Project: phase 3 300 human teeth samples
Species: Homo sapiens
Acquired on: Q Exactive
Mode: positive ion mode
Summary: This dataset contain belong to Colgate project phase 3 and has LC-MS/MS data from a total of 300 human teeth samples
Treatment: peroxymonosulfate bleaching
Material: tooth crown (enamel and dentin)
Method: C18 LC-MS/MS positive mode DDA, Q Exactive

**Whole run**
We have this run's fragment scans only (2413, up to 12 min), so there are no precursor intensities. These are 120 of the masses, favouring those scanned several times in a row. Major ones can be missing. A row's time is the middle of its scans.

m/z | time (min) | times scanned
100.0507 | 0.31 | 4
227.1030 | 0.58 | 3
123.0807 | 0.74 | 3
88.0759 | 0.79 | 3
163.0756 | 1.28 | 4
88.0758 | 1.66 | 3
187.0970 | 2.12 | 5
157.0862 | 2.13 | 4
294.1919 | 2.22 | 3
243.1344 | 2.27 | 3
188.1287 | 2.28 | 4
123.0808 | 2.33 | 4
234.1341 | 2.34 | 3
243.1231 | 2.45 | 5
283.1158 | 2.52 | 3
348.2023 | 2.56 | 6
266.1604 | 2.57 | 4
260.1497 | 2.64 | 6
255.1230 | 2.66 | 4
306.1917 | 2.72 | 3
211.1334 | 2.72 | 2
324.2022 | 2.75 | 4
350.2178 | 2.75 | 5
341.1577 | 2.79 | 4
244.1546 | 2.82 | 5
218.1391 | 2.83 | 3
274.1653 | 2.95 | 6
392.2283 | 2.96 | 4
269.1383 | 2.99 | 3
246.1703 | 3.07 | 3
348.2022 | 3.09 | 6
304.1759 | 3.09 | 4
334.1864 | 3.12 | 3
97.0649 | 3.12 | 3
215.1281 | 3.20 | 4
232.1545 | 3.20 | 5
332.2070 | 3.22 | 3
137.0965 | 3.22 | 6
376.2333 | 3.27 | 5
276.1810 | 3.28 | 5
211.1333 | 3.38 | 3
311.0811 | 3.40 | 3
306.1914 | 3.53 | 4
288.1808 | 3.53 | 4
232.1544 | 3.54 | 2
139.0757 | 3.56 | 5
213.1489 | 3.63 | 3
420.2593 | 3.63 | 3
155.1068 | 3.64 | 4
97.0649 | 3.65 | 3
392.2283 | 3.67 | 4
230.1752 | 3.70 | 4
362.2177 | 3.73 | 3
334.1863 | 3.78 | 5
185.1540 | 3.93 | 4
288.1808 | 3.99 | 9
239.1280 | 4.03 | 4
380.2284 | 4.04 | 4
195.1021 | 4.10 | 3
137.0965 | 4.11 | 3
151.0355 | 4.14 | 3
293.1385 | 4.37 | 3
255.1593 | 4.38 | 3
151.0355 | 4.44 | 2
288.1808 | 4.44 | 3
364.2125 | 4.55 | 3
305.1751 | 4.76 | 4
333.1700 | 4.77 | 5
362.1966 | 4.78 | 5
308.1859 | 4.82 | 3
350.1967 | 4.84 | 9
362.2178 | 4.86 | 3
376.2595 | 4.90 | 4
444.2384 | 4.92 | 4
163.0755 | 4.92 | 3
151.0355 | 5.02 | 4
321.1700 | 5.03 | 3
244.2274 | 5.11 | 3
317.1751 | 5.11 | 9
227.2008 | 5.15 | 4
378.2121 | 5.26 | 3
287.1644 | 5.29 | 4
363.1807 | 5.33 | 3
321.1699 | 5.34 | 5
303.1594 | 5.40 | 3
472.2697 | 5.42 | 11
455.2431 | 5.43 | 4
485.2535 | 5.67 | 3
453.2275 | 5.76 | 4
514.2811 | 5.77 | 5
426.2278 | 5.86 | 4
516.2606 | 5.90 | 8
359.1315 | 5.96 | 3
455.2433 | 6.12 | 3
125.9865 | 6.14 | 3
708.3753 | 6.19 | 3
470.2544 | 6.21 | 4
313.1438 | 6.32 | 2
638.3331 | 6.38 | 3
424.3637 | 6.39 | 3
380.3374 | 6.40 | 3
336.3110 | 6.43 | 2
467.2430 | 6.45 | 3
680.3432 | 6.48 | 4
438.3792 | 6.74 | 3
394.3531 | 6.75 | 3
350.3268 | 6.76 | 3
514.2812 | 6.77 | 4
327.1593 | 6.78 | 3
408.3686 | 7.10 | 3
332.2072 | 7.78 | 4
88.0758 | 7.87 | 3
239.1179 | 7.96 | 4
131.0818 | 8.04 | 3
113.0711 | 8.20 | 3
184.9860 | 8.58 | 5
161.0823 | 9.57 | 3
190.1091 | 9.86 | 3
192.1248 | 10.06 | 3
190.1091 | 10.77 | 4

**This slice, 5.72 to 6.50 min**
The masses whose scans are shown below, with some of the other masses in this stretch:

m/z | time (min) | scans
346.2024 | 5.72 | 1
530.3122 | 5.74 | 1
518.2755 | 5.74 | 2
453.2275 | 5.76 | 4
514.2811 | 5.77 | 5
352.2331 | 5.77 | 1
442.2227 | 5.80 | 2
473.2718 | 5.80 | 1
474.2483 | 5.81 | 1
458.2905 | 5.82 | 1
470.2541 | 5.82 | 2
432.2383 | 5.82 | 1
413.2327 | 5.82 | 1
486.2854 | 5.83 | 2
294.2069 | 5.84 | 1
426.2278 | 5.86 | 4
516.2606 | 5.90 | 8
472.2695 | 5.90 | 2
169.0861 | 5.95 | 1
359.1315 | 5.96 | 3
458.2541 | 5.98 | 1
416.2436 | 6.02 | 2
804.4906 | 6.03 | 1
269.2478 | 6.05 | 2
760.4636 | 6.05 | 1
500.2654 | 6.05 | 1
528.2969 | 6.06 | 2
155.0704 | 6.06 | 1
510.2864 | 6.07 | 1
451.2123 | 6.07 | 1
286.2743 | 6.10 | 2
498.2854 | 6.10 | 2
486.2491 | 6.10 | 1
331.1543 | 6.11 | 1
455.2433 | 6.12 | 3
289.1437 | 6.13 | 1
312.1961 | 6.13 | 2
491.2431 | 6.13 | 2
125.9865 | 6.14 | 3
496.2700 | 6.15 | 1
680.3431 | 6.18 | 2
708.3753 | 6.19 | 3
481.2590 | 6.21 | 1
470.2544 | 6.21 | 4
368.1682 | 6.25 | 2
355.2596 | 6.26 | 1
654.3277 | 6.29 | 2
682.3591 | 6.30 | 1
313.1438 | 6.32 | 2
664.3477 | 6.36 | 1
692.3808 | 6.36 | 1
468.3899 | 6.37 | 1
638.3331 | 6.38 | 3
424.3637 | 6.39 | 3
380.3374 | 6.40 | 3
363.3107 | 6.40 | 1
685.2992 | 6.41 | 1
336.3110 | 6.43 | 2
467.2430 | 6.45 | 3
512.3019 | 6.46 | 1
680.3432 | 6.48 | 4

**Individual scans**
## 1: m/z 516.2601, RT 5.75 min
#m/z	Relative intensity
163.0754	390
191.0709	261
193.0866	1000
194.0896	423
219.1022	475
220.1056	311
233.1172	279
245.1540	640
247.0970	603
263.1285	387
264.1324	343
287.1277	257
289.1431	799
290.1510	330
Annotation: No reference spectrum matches. No confident formula.

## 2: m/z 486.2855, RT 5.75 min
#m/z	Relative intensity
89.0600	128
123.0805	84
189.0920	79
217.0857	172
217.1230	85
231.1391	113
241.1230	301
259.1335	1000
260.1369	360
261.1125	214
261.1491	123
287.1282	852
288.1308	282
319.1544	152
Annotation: Ion formula probably C28H40NO6+.
Annotated peaks: 189.0920: C12H13O2+; 217.0857: C13H13O3+; 217.1230: C14H17O2+; 231.1391: C15H19O2+; 241.1230: C16H17O2+; 259.1335: C16H19O3+; 261.1125: C15H17O4+; 261.1491: C16H21O3+; 287.1282: C17H19O4+ (loss of C11H21NO2); 319.1544: C18H23O5+ (loss of C10H17NO)

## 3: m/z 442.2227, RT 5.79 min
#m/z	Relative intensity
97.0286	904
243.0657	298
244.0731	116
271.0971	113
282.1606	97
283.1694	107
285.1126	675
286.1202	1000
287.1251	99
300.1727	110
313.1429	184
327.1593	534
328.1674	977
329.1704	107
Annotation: Likely formula C25H28O6 ([M+NH4]+, ion C25H32NO6+).
Annotated peaks: 97.0286: C5H5O2+; 243.0657: C14H11O4+ (loss of C11H21NO2); 244.0731: C14H12O4+•; 271.0971: C16H15O4+ (loss of C9H17NO2); 283.1694: C19H23O2+ (loss of C6H9NO4); 285.1126: C17H17O4+ (loss of C8H15NO2); 286.1202: C17H18O4+•; 300.1727: C19H24O3+•; 327.1593: C20H23O4+ (loss of C5H9NO2); 328.1674: C20H24O4+•

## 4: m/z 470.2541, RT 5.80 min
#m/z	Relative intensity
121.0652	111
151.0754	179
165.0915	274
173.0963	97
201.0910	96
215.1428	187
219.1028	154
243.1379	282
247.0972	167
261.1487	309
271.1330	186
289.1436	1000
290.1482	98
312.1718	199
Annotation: Ion formula probably C27H36NO6+.
Annotated peaks: 121.0652: C8H9O+; 151.0754: C9H11O2+; 165.0915: C10H13O2+; 173.0963: C12H13O+; 201.0910: C13H13O2+; 215.1428: C15H19O+; 219.1028: C13H15O3+; 243.1379: C16H19O2+; 247.0972: C14H15O4+; 261.1487: C16H21O3+; 271.1330: C17H19O3+ (loss of C10H17NO3); 289.1436: C17H21O4+ (loss of C10H15NO2); 312.1718: C20H24O3+•

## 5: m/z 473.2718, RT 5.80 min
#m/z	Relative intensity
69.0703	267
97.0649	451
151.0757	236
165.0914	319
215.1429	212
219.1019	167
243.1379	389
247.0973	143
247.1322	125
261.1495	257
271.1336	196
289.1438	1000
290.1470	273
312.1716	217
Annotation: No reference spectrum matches. No confident formula. By mass alone: 151.0757 C9H11O2+, 97.0649 C6H9O+, 69.0703 C5H9+.

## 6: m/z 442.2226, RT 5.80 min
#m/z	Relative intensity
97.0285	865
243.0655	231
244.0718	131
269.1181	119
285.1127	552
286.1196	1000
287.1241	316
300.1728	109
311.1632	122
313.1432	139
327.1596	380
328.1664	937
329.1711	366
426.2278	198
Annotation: Likely formula C25H28O6 ([M+NH4]+, ion C25H32NO6+).
Annotated peaks: 97.0285: C5H5O2+; 243.0655: C14H11O4+ (loss of C11H21NO2); 269.1181: C17H17O3+ (loss of C8H15NO3); 285.1127: C17H17O4+ (loss of C8H15NO2); 286.1196: C17H18O4+•; 300.1728: C19H24O3+•; 313.1432: C19H21O4+ (loss of C6H11NO2); 327.1596: C20H23O4+ (loss of C5H9NO2)

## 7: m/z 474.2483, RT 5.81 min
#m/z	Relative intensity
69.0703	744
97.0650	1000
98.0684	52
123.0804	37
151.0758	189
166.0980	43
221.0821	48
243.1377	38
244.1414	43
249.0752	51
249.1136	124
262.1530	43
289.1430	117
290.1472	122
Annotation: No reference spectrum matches. No confident formula. By mass alone: 151.0758 C9H11O2+, 97.0650 C6H9O+, 69.0703 C5H9+.

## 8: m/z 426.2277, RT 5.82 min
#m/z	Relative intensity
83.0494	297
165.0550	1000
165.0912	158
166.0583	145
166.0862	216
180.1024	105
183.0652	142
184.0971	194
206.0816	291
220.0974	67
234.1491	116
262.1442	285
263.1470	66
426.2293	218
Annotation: Ion formula probably C25H32NO5+.
Annotated peaks: 83.0494: C5H7O+; 165.0550: C9H9O3+; 165.0912: C10H13O2+; 166.0862: C9H12NO2+; 180.1024: C10H14NO2+; 183.0652: C9H11O4+; 184.0971: C9H14NO3+; 206.0816: C11H12NO3+; 220.0974: C12H14NO3+; 234.1491: C14H20NO2+ (loss of C11H12O3); 262.1442: C15H20NO3+ (loss of C10H12O2); 426.2293: C25H32NO5+ (precursor)

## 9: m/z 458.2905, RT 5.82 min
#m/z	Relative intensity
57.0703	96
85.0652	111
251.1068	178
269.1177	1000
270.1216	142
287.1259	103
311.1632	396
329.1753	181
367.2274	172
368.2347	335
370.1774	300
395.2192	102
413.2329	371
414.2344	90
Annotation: Ion formula probably C27H40NO5+.
Annotated peaks: 57.0703: C4H9+; 85.0652: C5H9O+; 251.1068: C17H15O2+; 269.1177: C17H17O3+ (loss of C10H23NO2); 329.1753: C20H25O4+ (loss of C7H15NO); 367.2274: C24H31O3+ (loss of C3H9NO2); 368.2347: C24H32O3+•; 370.1774: C22H26O5+•; 413.2329: C25H33O5+ (loss of C2H7N)

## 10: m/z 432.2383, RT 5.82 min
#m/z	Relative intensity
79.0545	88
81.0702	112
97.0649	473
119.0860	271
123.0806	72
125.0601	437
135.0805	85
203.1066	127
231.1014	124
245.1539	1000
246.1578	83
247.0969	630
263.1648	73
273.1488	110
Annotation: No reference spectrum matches. Ranked ion formulas (unconfirmed): C24H34NO6+ 0.82. Assuming C24H34NO6+: fragment formulas: 273.1488 C17H21O3+, 263.1648 C16H23O3+, 247.0969 C14H15O4+, 245.1539 C16H21O2+, 231.1014 C14H15O3+, 203.1066 C13H15O2+, 135.0805 C9H11O+, 125.0601 C7H9O2+, 119.0860 C9H11+, 97.0649 C6H9O+, 81.0702 C6H9+, 79.0545 C6H7+.

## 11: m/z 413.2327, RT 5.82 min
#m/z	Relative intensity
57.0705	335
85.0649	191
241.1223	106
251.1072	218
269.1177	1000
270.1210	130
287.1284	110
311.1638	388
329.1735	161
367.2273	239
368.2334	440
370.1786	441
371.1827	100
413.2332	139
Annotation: Likely formula C25H32O5 ([M+H]+, ion C25H33O5+).
Annotated peaks: 57.0705: C4H9+; 85.0649: C5H9O+; 241.1223: C16H17O2+ (loss of C9H16O3); 251.1072: C17H15O2+ (loss of C8H18O3); 269.1177: C17H17O3+ (loss of C8H16O2); 287.1284: C17H19O4+ (loss of C8H14O); 311.1638: C20H23O3+ (loss of C5H10O2); 367.2273: C24H31O3+ (loss of CH2O2); 370.1786: C22H26O5+•; 413.2332: C25H33O5+ (precursor)

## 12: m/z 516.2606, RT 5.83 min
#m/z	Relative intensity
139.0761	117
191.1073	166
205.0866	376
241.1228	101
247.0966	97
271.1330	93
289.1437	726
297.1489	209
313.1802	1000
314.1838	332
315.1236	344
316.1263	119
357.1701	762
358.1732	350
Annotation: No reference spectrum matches. No confident formula. Neutral losses: C8H13NO5 to 313.1802. By mass alone: 139.0761 C8H11O2+.

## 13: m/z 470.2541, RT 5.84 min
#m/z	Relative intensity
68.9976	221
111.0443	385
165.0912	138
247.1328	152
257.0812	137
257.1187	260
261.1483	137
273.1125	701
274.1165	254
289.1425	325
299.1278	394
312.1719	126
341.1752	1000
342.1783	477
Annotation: Ion formula probably C27H36NO6+.
Annotated peaks: 68.9976: C3HO2+; 111.0443: C6H7O2+; 165.0912: C10H13O2+; 247.1328: C15H19O3+; 257.0812: C15H13O4+; 257.1187: C16H17O3+; 261.1483: C16H21O3+; 273.1125: C16H17O4+ (loss of C11H19NO2); 299.1278: C18H19O4+ (loss of C9H17NO2); 312.1719: C20H24O3+•; 341.1752: C21H25O4+ (loss of C6H11NO2)

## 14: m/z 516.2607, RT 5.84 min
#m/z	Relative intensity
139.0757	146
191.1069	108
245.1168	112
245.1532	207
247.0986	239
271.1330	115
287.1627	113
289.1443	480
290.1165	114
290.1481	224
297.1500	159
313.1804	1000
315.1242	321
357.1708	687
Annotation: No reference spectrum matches. No confident formula. Neutral losses: C8H13NO5 to 313.1804.

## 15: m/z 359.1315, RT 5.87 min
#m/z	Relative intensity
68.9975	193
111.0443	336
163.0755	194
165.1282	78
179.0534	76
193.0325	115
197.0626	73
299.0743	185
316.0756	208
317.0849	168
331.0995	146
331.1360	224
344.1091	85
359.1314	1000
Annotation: Ion formula probably C20H23O4S+.
Annotated peaks: 68.9975: C3HO2+; 111.0443: C6H7O2+; 163.0755: C10H11O2+ (loss of C10H12O2S); 165.1282: C11H17O+ (loss of C9H6O3S); 179.0534: C10H11OS+ (loss of C10H12O3); 193.0325: C10H9O2S+ (loss of C10H14O2); 197.0626: C10H13O2S+ (loss of C10H10O2); 299.0743: C17H15O3S+ (loss of C3H8O); 317.0849: C17H17O4S+ (loss of C3H6); 331.0995: C18H19O4S+ (loss of C2H4); 331.1360: C19H23O3S+ (loss of CO); 344.1091: C19H20O4S+•; 359.1314: C20H23O4S+ (precursor)

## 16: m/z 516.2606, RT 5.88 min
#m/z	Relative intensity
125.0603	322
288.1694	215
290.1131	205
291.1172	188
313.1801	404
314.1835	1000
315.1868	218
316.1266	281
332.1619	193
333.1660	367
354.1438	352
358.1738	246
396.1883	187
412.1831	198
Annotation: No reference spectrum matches. No confident formula. Neutral losses: C8H13NO5 to 313.1801. By mass alone: 125.0603 C7H9O2+.

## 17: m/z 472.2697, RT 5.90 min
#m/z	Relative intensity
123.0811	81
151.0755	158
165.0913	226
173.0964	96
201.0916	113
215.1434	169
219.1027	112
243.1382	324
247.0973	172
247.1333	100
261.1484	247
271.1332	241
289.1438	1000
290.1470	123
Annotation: Likely formula C27H34O6 ([M+NH4]+, ion C27H38NO6+).
Annotated peaks: 151.0755: C9H11O2+; 165.0913: C10H13O2+; 173.0964: C12H13O+; 201.0916: C13H13O2+; 215.1434: C15H19O+; 219.1027: C13H15O3+; 243.1382: C16H19O2+; 247.0973: C14H15O4+; 247.1333: C15H19O3+; 261.1484: C16H21O3+; 271.1332: C17H19O3+; 289.1438: C17H21O4+ (loss of C10H17NO2)

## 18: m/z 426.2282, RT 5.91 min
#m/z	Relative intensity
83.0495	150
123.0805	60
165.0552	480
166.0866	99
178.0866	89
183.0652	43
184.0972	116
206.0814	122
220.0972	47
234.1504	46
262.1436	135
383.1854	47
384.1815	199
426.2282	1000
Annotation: Ion formula probably C25H32NO5+.
Annotated peaks: 83.0495: C5H7O+; 165.0552: C9H9O3+; 166.0866: C9H12NO2+; 178.0866: C10H12NO2+; 183.0652: C9H11O4+; 184.0972: C9H14NO3+; 206.0814: C11H12NO3+; 220.0972: C12H14NO3+; 262.1436: C15H20NO3+ (loss of C10H12O2); 383.1854: C23H27O5+ (loss of C2H5N); 384.1815: C22H26NO5+ (loss of C3H6); 426.2282: C25H32NO5+ (precursor)

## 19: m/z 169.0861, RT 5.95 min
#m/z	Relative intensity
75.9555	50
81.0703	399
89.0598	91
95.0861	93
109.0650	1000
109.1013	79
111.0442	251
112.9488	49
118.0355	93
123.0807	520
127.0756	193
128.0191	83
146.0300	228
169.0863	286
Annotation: The ion is C9H13O3+.
Annotated peaks: 81.0703: C6H9+ (loss of C3H4O3); 89.0598: C4H9O2+ (loss of C5H4O); 95.0861: C7H11+ (loss of C2H2O3); 109.0650: C7H9O+ (loss of C2H4O2); 111.0442: C6H7O2+ (loss of C3H6O); 127.0756: C7H11O2+ (loss of C2H2O); 169.0863: C9H13O3+ (precursor)

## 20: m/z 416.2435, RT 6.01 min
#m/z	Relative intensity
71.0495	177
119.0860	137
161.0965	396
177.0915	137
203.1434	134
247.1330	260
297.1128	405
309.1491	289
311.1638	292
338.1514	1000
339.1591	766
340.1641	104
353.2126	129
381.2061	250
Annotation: Likely formula C24H30O5 ([M+NH4]+, ion C24H34NO5+).
Annotated peaks: 71.0495: C4H7O+; 119.0860: C9H11+; 161.0965: C11H13O+; 177.0915: C11H13O2+; 203.1434: C14H19O+; 247.1330: C15H19O3+ (loss of C9H15NO2); 311.1638: C20H23O3+ (loss of C4H11NO2); 338.1514: C21H22O4+•; 339.1591: C21H23O4+; 353.2126: C23H29O3+ (loss of CH5NO2); 381.2061: C24H29O4+ (loss of H2O + NH3)

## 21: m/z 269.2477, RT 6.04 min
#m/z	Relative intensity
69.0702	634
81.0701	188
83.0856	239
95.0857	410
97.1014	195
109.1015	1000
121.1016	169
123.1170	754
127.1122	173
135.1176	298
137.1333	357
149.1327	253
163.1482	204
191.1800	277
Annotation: Likely formula C17H32O2 ([M+H]+, ion C17H33O2+).
Annotated peaks: 69.0702: C5H9+; 81.0701: C6H9+ (loss of C11H24O2); 83.0856: C6H11+ (loss of C11H22O2); 95.0857: C7H11+ (loss of C10H22O2); 97.1014: C7H13+ (loss of C10H20O2); 109.1015: C8H13+ (loss of C9H20O2); 121.1016: C9H13+; 123.1170: C9H15+ (loss of C8H18O2); 127.1122: C8H15O+ (loss of C9H18O); 135.1176: C10H15+; 137.1333: C10H17+ (loss of C7H16O2); 191.1800: C14H23+
Chance of each structure for C17H32O2 [M+H]+: CC(O)CC1C(C)(O)CCC2C(C)(C)CCCC21C 0.16; something else 0.84

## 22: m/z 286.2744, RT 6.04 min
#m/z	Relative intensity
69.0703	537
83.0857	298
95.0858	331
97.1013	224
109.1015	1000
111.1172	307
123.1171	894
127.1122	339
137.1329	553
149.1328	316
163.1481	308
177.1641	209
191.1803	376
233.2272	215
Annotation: Comes out with scan 21, and the two masses fit one molecule, C17H32O2, as [M+H]+ there and [M+NH4]+ here. So this ion is probably C17H36NO2+.
Annotated peaks: 69.0703: C5H9+; 83.0857: C6H11+; 95.0858: C7H11+; 97.1013: C7H13+ (loss of C10H23NO2); 109.1015: C8H13+; 111.1172: C8H15+ (loss of C9H21NO2); 123.1171: C9H15+; 127.1122: C8H15O+ (loss of C9H21NO); 137.1329: C10H17+; 149.1328: C11H17+; 191.1803: C14H23+; 233.2272: C17H29+ (loss of 2 H2O + NH3)

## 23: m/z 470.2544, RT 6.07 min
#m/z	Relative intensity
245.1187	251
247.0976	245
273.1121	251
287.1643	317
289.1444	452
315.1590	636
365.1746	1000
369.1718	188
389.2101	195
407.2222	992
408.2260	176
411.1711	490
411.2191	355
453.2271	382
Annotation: Likely formula C27H32O6 ([M+NH4]+, ion C27H36NO6+).
Annotated peaks: 245.1187: C15H17O3+; 247.0976: C14H15O4+; 273.1121: C16H17O4+ (loss of C11H19NO2); 287.1643: C18H23O3+ (loss of C9H13NO3); 289.1444: C17H21O4+ (loss of C10H15NO2); 315.1590: C19H23O4+ (loss of C8H13NO2); 365.1746: C23H25O4+ (loss of C4H11NO2); 369.1718: C25H23NO2+•; 407.2222: C26H31O4+ (loss of CH5NO2); 453.2271: C27H33O6+ (loss of NH3)

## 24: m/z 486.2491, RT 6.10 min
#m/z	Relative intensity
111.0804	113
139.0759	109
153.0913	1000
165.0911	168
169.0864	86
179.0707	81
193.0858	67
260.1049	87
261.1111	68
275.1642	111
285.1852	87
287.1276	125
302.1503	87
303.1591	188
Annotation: Ion formula probably C27H36NO7+.
Annotated peaks: 111.0804: C7H11O+; 139.0759: C8H11O2+; 153.0913: C9H13O2+; 165.0911: C10H13O2+; 169.0864: C9H13O3+; 179.0707: C10H11O3+; 193.0858: C11H13O3+; 275.1642: C17H23O3+; 285.1852: C19H25O2+; 287.1276: C17H19O4+ (loss of C10H17NO3); 303.1591: C18H23O4+ (loss of C9H13NO3)

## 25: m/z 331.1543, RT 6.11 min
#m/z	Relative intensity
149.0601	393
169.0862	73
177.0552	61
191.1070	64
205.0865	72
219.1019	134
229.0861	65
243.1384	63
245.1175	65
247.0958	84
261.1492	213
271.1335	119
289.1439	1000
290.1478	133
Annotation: The ion is C19H23O5+.
Annotated peaks: 149.0601: C9H9O2+ (loss of C10H14O3); 169.0862: C9H13O3+ (loss of C10H10O2); 177.0552: C10H9O3+ (loss of C9H14O2); 191.1070: C12H15O2+ (loss of C7H8O3); 205.0865: C12H13O3+ (loss of C7H10O2); 219.1019: C13H15O3+ (loss of C6H8O2); 229.0861: C14H13O3+ (loss of C5H10O2); 243.1384: C16H19O2+ (loss of C3H4O3); 245.1175: C15H17O3+ (loss of C4H6O2); 261.1492: C16H21O3+ (loss of C3H2O2); 271.1335: C17H19O3+ (loss of C2H4O2); 289.1439: C17H21O4+ (loss of C2H2O)

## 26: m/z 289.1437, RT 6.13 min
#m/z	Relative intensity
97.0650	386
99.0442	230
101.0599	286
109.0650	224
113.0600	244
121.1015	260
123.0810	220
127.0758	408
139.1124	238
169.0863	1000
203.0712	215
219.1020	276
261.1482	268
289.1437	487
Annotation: The ion is C17H21O4+.
Annotated peaks: 97.0650: C6H9O+ (loss of C11H12O3); 99.0442: C5H7O2+ (loss of C12H14O2); 101.0599: C5H9O2+ (loss of C12H12O2); 109.0650: C7H9O+ (loss of C10H12O3); 113.0600: C6H9O2+ (loss of C11H12O2); 121.1015: C9H13+ (loss of C8H8O4); 127.0758: C7H11O2+ (loss of C10H10O2); 139.1124: C9H15O+ (loss of C8H6O3); 169.0863: C9H13O3+ (loss of C8H8O); 203.0712: C12H11O3+ (loss of C5H10O); 219.1020: C13H15O3+ (loss of C4H6O); 261.1482: C16H21O3+ (loss of CO); 289.1437: C17H21O4+ (precursor)

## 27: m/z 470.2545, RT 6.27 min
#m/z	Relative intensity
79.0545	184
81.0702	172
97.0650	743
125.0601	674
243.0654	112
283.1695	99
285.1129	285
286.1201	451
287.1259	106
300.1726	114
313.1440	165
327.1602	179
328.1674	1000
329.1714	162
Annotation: Likely formula C27H32O6 ([M+NH4]+, ion C27H36NO6+).
Annotated peaks: 79.0545: C6H7+; 81.0702: C6H9+; 97.0650: C6H9O+; 125.0601: C7H9O2+; 243.0654: C14H11O4+; 283.1695: C19H23O2+ (loss of C8H13NO4); 285.1129: C17H17O4+ (loss of C10H19NO2); 286.1201: C17H18O4+•; 300.1726: C19H24O3+•; 313.1440: C19H21O4+ (loss of C8H15NO2); 327.1602: C20H23O4+ (loss of C7H13NO2); 328.1674: C20H24O4+•

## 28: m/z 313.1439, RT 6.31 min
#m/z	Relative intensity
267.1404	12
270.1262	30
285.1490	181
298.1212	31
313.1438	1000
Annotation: The ion is C19H21O4+.
Annotated peaks: 270.1262: C17H18O3+•; 285.1490: C18H21O3+ (loss of CO); 298.1212: C18H18O4+•; 313.1438: C19H21O4+ (precursor)

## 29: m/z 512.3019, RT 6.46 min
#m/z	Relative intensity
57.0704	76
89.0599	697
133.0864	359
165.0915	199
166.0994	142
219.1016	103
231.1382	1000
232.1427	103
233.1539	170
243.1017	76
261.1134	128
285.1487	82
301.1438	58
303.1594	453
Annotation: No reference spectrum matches. Ranked ion formulas (unconfirmed): C30H42NO6+ 0.84. Assuming C30H42NO6+: assigned ions: 303.1594 C18H23O4+, 301.1438 C18H21O4+, 285.1487 C18H21O3+, 261.1134 C15H17O4+, 243.1017 C15H15O3+, 233.1539 C15H21O2+, 231.1382 C15H19O2+, 219.1016 C13H15O3+, 165.0915 C10H13O2+, 57.0704 C4H9+.

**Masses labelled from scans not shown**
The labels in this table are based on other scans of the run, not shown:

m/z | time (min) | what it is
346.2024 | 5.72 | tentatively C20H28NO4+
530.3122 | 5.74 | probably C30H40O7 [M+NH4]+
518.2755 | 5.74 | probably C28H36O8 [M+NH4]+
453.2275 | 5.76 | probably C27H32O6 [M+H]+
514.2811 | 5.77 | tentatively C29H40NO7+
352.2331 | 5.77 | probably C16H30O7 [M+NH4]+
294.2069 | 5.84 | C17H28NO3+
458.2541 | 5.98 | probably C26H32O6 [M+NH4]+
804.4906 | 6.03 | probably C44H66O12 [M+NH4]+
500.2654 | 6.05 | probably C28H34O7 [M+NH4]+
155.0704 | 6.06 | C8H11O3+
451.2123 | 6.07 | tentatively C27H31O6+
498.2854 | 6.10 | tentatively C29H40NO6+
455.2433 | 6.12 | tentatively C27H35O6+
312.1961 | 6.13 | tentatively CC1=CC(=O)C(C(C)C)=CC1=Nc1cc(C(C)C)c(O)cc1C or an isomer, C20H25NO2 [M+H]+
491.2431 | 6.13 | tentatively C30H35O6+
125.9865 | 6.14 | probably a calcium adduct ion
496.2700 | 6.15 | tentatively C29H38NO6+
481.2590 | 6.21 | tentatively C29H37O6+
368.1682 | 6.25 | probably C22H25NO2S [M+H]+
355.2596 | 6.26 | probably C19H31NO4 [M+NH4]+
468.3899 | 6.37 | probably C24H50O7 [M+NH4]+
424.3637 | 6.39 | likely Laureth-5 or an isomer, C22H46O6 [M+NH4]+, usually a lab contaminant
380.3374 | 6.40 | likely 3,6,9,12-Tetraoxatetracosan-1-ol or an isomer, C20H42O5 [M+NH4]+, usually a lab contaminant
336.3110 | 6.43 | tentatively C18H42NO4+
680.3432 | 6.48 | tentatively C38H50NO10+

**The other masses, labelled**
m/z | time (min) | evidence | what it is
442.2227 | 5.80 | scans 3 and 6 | probably C25H28O6 [M+NH4]+
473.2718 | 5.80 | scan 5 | not assigned
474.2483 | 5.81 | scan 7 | not assigned
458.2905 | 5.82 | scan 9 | tentatively C27H40NO5+
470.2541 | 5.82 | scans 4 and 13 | tentatively C27H36NO6+
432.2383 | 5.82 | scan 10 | not assigned
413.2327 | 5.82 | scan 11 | probably C25H32O5 [M+H]+
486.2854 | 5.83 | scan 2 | tentatively C28H40NO6+
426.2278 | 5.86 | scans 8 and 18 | tentatively C25H32NO5+
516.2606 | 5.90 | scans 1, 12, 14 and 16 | not assigned
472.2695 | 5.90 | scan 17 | probably C27H34O6 [M+NH4]+
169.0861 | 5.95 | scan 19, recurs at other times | C9H13O3+ (perhaps background, or a peak's tail)
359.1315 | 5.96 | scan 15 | tentatively C20H23O4S+
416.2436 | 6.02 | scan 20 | probably C24H30O5 [M+NH4]+
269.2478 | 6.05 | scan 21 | probably C17H32O2 [M+H]+
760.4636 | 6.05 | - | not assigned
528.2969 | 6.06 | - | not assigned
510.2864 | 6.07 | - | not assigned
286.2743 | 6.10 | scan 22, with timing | probably [M+NH4]+ of the molecule that gives 269.2478 (C17H32O2)
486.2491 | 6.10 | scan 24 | tentatively C27H36NO7+
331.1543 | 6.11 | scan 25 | C19H23O5+
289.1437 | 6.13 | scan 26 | C17H21O4+
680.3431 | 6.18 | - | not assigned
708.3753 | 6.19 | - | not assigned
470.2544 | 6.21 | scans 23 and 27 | probably C27H32O6 [M+NH4]+
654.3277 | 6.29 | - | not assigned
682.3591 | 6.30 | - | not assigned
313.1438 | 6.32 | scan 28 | C19H21O4+
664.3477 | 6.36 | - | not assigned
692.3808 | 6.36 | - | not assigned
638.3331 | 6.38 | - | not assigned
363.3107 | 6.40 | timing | probably [M+H]+ of the molecule that gives 380.3374 (likely 3,6,9,12-Tetraoxatetracosan-1-ol or an isomer), usually a lab contaminant
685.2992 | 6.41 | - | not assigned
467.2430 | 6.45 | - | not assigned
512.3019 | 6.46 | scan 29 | not assigned

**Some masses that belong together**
- At 6.05 min, 2 masses probably come from one molecule, C17H32O2: 269.2478 [M+H]+ and 286.2743 [M+NH4]+.
- At 6.40 min, 2 masses probably come from one molecule, likely 3,6,9,12-Tetraoxatetracosan-1-ol or an isomer (C20H42O5), usually a lab contaminant: 380.3374 [M+NH4]+ and 363.3107 [M+H]+.